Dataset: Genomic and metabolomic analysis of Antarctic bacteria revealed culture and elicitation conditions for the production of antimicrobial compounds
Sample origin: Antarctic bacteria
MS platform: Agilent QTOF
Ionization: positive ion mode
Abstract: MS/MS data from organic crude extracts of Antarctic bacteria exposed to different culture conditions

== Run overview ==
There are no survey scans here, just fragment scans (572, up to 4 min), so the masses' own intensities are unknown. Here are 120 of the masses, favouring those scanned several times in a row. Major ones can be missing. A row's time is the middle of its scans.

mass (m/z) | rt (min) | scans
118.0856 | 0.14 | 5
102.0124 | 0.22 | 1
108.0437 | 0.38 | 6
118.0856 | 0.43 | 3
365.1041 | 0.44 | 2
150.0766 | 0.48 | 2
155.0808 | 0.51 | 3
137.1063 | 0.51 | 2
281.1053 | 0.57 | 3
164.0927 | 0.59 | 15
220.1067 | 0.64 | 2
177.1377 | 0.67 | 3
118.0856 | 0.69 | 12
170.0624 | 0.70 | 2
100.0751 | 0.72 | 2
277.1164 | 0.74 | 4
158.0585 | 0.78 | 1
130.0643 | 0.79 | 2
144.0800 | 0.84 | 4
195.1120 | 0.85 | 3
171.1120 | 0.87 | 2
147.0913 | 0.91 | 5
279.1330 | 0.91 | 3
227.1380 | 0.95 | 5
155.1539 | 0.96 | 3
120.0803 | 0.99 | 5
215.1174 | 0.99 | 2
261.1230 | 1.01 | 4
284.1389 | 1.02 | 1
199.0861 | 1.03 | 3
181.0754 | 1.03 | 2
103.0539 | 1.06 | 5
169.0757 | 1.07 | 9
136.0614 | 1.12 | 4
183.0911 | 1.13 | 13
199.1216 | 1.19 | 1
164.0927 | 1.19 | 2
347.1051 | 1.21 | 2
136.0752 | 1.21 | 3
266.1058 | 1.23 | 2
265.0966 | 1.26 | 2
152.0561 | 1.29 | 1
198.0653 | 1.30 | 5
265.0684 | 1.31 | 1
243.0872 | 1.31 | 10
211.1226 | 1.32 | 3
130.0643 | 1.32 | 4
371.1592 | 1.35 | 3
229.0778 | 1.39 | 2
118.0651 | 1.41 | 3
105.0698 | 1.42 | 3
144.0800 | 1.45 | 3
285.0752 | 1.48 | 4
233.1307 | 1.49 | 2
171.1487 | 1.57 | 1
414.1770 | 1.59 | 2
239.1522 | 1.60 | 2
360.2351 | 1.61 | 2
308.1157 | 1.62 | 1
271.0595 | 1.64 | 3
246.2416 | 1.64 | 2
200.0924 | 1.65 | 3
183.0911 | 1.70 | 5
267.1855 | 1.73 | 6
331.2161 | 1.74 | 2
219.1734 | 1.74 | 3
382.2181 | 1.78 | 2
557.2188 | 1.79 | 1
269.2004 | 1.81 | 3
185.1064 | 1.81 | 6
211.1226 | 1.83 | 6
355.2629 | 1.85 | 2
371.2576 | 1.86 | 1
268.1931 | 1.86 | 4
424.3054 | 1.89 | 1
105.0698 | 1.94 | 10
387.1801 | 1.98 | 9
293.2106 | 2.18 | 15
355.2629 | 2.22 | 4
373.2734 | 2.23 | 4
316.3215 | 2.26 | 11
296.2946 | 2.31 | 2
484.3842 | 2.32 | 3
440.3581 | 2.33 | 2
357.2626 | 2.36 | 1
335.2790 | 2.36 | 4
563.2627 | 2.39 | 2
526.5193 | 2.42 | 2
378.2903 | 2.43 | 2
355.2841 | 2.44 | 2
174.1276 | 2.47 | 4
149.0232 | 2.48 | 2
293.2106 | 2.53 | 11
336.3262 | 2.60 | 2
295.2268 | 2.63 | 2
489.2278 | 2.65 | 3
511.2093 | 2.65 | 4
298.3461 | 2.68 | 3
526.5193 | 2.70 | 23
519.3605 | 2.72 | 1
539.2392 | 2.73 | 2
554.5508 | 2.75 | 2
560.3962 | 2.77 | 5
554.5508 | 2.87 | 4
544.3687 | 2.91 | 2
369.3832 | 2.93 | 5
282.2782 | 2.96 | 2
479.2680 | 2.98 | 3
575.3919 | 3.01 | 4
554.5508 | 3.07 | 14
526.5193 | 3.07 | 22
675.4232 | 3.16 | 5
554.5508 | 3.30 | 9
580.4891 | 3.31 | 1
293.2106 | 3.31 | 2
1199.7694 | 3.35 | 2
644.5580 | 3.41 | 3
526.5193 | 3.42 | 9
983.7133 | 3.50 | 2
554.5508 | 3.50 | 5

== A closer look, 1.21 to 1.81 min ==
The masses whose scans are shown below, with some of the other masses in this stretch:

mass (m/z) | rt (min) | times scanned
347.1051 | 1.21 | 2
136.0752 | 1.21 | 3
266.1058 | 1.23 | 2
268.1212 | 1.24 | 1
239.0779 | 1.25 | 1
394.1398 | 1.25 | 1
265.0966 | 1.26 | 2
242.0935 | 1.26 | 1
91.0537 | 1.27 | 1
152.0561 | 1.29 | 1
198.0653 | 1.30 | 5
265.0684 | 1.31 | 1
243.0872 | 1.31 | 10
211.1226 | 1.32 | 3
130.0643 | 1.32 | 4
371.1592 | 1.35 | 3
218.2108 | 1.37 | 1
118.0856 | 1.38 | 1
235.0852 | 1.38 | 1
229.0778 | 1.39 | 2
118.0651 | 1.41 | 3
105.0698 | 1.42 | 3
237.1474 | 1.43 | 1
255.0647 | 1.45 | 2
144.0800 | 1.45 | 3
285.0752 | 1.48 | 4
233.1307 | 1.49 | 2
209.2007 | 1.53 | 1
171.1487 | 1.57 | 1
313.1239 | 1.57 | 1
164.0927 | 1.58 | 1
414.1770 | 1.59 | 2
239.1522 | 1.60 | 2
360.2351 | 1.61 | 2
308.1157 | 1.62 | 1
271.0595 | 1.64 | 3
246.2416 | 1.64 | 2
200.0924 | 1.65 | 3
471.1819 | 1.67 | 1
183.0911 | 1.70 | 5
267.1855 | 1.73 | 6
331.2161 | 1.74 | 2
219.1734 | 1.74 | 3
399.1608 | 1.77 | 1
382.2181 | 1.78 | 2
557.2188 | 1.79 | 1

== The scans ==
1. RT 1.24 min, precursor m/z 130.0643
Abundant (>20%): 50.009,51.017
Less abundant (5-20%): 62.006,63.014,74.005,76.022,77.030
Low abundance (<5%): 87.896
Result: Tentative composition C9H8N+. Much of the strong signal is not assigned to this ion.

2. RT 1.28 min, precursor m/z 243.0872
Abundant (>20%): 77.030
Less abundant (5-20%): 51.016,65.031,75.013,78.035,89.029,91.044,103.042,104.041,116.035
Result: The ion is C12H11N4O2+. This scan alone may not settle the call. Much of the strong signal is not assigned to this ion.

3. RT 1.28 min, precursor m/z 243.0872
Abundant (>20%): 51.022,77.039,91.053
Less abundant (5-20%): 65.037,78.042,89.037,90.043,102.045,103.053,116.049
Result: Level 3: C12H10N4O2 | [M+H]+ | lumichrome or isomer | Cc1cc2nc3[nH]c(=O)[nH]c(=O)c3nc2cc1C.
Peak assignments:
- m/z 116.049 C8H6N+
- m/z 103.053 C8H7+
- m/z 91.053 C7H7+
- m/z 89.037 C7H5+
- m/z 77.039 C6H5+
- m/z 65.037 C5H5+
- m/z 51.022 C4H3+

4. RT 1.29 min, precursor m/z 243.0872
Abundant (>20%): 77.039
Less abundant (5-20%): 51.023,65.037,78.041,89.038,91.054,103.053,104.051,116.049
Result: Neutral formula C12H10N4O2 ([M+H]+); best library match lumichrome, SMILES Cc1cc2nc3[nH]c(=O)[nH]c(=O)c3nc2cc1C.
Peak assignments:
- m/z 116.049 C8H6N+
- m/z 103.053 C8H7+
- m/z 91.054 C7H7+
- m/z 89.038 C7H5+
- m/z 77.039 C6H5+ phenyl
- m/z 65.037 C5H5+
- m/z 51.023 C4H3+

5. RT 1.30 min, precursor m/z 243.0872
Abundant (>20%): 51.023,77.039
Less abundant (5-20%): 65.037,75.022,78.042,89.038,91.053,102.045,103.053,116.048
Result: [M+H]+, C12H10N4O2, Cc1cc2nc3[nH]c(=O)[nH]c(=O)c3nc2cc1C, lumichrome [level 2].
Peak assignments:
- m/z 116.048 C8H6N+
- m/z 103.053 C8H7+
- m/z 91.053 C7H7+
- m/z 89.038 C7H5+
- m/z 77.039 C6H5+ phenyl
- m/z 65.037 C5H5+
- m/z 51.023 C4H3+

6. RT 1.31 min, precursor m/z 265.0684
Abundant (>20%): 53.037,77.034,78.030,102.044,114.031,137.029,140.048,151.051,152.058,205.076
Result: Elutes with scan 4, and together they fit one molecule, C12H10N4O2, as [M+H]+ there and [M+Na]+ here. Likely lumichrome, Cc1cc2nc3[nH]c(=O)[nH]c(=O)c3nc2cc1C (C12H10N4O2, [M+Na]+). This ion alone may not settle the call. Confidence 0.81.
Peak assignments:
- m/z 140.048 C10H6N+

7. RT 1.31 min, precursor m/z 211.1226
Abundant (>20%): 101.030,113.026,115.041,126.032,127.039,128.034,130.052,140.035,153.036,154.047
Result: Tentative composition C14H15N2+. This scan alone may not settle the call. Much of the strong signal is not assigned to this ion.

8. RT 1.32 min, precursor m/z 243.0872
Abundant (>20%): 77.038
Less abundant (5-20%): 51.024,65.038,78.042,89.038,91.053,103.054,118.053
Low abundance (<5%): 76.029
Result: C12H10N4O2, [M+H]+: lumichrome or an isomer (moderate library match). Cc1cc2nc3[nH]c(=O)[nH]c(=O)c3nc2cc1C.
Peak assignments:
- m/z 103.054 C8H7+
- m/z 91.053 C7H7+
- m/z 89.038 C7H5+
- m/z 77.038 C6H5+
- m/z 65.038 C5H5+
- m/z 51.024 C4H3+

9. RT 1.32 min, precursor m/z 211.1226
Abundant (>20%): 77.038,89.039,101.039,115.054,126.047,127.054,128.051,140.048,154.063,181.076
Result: Likely formula C14H14N2 ([M+H]+, ion C14H15N2+). Confidence 0.94.
Peak assignments:
- m/z 181.076 C12H9N2+ loss of C2H6
- m/z 154.063 C11H8N+ loss of C3H7N
- m/z 140.048 C10H6N+ loss of C4H9N
- m/z 127.054 C10H7+ loss of C4H8N2
- m/z 115.054 C9H7+ loss of C5H8N2
- m/z 101.039 C8H5+
- m/z 89.039 C7H5+
- m/z 77.038 C6H5+
Candidates for C14H14N2 [M+H]+, with the chance of each:
- 1-propyl-9H-pyrido[3,4-b]indole, CCCc1nccc2c1[nH]c1ccccc12 (41%)
- other (59%)

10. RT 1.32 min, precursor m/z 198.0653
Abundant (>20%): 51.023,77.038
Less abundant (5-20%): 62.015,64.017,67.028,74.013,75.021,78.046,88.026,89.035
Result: Tentative composition C11H8N3O+. Possibly formed in the source. Confidence 0.70.
Peak assignments:
- m/z 77.038 C6H5+
- m/z 67.028 C3H3N2+
- m/z 64.017 C4H2N+
- m/z 51.023 C4H3+

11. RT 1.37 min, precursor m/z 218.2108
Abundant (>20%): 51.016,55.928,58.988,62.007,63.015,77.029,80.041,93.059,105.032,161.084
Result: Tentative composition C12H28NO2+. This scan alone may not settle the call. Much of the strong signal is not assigned to this ion.

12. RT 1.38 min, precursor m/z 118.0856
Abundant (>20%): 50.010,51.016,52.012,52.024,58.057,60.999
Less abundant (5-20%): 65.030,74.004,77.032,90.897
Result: The ion is C5H12NO2+. This scan alone may not settle the call. Much of the strong signal is not assigned to this ion.

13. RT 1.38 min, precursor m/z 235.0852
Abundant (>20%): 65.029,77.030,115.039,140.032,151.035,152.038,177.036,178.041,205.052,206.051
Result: The ion is C15H11N2O+. This scan alone may not settle the call. Much of the strong signal is not assigned to this ion.

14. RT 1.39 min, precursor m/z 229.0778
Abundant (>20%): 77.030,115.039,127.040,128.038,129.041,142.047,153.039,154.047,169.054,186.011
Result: Neutral losses: C2H5NO2 to 154.047. No confident formula. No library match.

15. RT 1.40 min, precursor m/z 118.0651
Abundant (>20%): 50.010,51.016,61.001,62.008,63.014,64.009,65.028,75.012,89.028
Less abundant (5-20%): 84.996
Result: Tentative composition C8H8N+. Much of the strong signal is not assigned to this ion.

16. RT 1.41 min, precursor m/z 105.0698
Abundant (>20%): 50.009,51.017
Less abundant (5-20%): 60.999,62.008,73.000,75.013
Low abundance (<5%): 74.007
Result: The ion is C8H9+. Much of the strong signal is not assigned to this ion.

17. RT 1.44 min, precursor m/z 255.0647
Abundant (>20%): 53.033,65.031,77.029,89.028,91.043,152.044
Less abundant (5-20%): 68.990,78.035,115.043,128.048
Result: The ion is C15H11O4+. This scan alone may not settle the call. Much of the strong signal is not assigned to this ion.

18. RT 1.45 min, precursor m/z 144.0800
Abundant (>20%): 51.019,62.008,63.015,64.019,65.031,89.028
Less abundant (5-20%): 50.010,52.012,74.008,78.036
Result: The ion is C10H10N+. This scan alone may not settle the call. Much of the strong signal is not assigned to this ion.

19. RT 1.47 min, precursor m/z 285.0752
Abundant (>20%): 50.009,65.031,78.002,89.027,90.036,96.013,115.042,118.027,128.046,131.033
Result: The ion is C16H13O5+. This scan alone may not settle the call. Much of the strong signal is not assigned to this ion.

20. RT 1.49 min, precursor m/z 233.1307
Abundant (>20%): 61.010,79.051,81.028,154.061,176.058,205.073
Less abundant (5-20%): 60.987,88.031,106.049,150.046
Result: No confident formula. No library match.

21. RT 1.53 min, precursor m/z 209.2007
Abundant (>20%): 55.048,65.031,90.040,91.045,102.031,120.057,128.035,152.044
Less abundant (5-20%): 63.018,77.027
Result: Tentative composition C13H25N2+. This scan alone may not settle the call. Much of the strong signal is not assigned to this ion.

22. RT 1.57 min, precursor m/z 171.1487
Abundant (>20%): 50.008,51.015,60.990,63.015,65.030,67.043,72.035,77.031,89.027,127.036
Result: Tentative composition C9H19N2O+. This scan alone may not settle the call. Much of the strong signal is not assigned to this ion.

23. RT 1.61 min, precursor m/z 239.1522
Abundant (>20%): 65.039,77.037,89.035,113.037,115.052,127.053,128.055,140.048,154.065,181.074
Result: Tentative composition C16H19N2+. Confidence 0.66.
Peak assignments:
- m/z 181.074 C12H9N2+ loss of C4H10
- m/z 154.065 C11H8N+ loss of C5H11N
- m/z 140.048 C10H6N+ loss of C6H13N
- m/z 127.053 C10H7+
- m/z 113.037 C9H5+
- m/z 77.037 C6H5+
- m/z 65.039 C5H5+

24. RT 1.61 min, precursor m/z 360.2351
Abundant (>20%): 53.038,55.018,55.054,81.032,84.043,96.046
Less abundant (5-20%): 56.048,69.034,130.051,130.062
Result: Tentative composition C18H34NO6+. The call may need more than this one scan. Confidence 0.51.
Peak assignments:
- m/z 81.032 C5H5O+
- m/z 69.034 C4H5O+
- m/z 55.054 C4H7+
- m/z 55.018 C3H3O+
- m/z 53.038 C4H5+

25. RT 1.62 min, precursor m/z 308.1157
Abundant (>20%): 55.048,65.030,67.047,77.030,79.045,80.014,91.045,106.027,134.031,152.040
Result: Low-mass fragments fit 80.014 C4H2NO+. No confident formula. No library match.

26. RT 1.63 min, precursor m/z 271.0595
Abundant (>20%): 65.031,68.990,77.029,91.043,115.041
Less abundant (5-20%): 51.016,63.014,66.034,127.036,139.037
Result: The ion is C15H11O5+. This scan alone may not settle the call. Much of the strong signal is not assigned to this ion.

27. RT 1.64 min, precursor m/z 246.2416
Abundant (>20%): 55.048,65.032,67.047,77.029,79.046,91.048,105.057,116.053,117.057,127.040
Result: Tentative composition C14H32NO2+. This scan alone may not settle the call. Much of the strong signal is not assigned to this ion.

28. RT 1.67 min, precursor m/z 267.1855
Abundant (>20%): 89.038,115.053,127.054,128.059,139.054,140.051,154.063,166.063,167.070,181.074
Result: Probably not a sample metabolite as such: calcium adduct ion, CaC14H29NO+. Confidence 0.55.

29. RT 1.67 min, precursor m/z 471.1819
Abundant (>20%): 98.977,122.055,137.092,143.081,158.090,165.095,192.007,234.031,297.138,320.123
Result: No confident formula. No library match.

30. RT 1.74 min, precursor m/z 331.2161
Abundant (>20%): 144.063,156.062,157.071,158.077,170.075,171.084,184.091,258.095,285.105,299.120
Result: Tentative composition C23H27N2+. This scan alone may not settle the call. Much of the strong signal is not assigned to this ion.

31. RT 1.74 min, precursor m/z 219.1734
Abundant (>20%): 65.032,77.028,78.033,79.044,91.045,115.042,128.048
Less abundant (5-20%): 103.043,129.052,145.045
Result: Tentative composition C15H23O+. This scan alone may not settle the call. Much of the strong signal is not assigned to this ion.

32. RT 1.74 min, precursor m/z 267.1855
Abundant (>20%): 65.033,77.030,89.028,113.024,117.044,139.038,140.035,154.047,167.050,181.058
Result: Tentative composition C18H23N2+. This scan alone may not settle the call. Much of the strong signal is not assigned to this ion.

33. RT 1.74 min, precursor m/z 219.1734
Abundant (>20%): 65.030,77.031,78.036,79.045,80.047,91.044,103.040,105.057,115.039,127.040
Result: Tentative composition C15H23O+. This scan alone may not settle the call. Much of the strong signal is not assigned to this ion.

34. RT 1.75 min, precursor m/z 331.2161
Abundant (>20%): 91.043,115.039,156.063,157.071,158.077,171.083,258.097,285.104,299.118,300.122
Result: Tentative composition C23H27N2+. This scan alone may not settle the call. Much of the strong signal is not assigned to this ion.

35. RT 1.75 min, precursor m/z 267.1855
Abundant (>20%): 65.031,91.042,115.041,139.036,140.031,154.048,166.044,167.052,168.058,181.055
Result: Tentative composition C18H23N2+. This scan alone may not settle the call. Much of the strong signal is not assigned to this ion.

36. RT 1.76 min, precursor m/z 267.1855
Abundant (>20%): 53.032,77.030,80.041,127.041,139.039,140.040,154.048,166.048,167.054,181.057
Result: Tentative composition C18H23N2+. This scan alone may not settle the call. Much of the strong signal is not assigned to this ion.

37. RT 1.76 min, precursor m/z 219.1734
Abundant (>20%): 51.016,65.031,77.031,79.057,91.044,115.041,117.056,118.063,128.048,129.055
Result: The ion is C15H23O+. This scan alone may not settle the call. Much of the strong signal is not assigned to this ion.

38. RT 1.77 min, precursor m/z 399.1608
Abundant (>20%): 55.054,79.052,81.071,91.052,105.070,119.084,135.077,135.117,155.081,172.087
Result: Low-mass fragments fit 135.117 C10H15+, 81.071 C6H9+, 55.054 C4H7+. Candidate ion formulas, none certain: C17H28NaO9+ 0.12. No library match.

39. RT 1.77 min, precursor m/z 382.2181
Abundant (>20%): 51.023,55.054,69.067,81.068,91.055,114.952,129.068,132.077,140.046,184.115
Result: Low-mass fragments fit 55.054 C4H7+, 51.023 C4H3+. No confident formula. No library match.

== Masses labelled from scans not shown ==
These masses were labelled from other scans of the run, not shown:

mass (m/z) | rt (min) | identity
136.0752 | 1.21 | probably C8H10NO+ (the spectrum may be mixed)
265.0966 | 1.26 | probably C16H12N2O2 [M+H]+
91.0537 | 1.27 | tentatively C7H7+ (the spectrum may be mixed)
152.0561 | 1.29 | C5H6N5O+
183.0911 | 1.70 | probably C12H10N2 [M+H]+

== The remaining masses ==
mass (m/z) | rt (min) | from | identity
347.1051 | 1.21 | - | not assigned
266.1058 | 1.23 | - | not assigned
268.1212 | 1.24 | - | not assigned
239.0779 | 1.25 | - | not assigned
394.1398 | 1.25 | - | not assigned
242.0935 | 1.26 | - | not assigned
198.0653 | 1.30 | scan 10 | tentatively C11H8N3O+
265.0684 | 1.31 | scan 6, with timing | probably [M+Na]+ of the molecule that gives 243.0872 (putatively lumichrome)
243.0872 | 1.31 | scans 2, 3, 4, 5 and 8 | putatively lumichrome, C12H10N4O2 [M+H]+
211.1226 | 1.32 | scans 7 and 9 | probably C14H14N2 [M+H]+
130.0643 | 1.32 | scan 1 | tentatively C9H8N+ (the spectrum may be mixed)
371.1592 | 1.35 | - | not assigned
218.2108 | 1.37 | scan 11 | tentatively C12H28NO2+ (the spectrum may be mixed)
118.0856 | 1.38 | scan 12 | probably C5H12NO2+ (the spectrum may be mixed)
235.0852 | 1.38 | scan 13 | probably C15H11N2O+ (the spectrum may be mixed)
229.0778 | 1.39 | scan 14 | not assigned
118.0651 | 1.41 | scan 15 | tentatively C8H8N+ (the spectrum may be mixed)
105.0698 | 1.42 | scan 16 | probably C8H9+ (the spectrum may be mixed)
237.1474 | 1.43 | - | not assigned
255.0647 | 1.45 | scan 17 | probably C15H11O4+ (the spectrum may be mixed)
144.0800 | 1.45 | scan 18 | probably C10H10N+ (the spectrum may be mixed)
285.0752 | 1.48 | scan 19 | probably C16H13O5+ (the spectrum may be mixed)
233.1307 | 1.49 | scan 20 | not assigned
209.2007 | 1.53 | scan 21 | tentatively C13H25N2+ (the spectrum may be mixed)
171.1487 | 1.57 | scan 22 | tentatively C9H19N2O+ (the spectrum may be mixed)
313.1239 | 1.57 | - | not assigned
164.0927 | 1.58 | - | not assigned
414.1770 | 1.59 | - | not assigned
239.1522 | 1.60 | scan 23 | tentatively C16H19N2+
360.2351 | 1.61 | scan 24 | tentatively C18H34NO6+
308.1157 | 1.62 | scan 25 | not assigned
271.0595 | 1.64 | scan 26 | probably C15H11O5+ (the spectrum may be mixed)
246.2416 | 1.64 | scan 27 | tentatively C14H32NO2+ (the spectrum may be mixed)
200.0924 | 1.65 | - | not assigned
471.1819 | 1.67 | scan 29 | not assigned
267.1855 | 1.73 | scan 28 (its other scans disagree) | probably a calcium adduct ion
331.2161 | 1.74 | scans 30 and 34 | tentatively C23H27N2+ (the spectrum may be mixed)
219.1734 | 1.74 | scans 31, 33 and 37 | tentatively C15H23O+ (the spectrum may be mixed)
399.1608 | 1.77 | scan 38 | not assigned
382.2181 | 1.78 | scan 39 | not assigned
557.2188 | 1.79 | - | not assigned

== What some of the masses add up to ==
- At 1.31 min, 2 masses probably come from one molecule, putatively lumichrome (C12H10N4O2): 243.0872 [M+H]+ and 265.0684 [M+Na]+.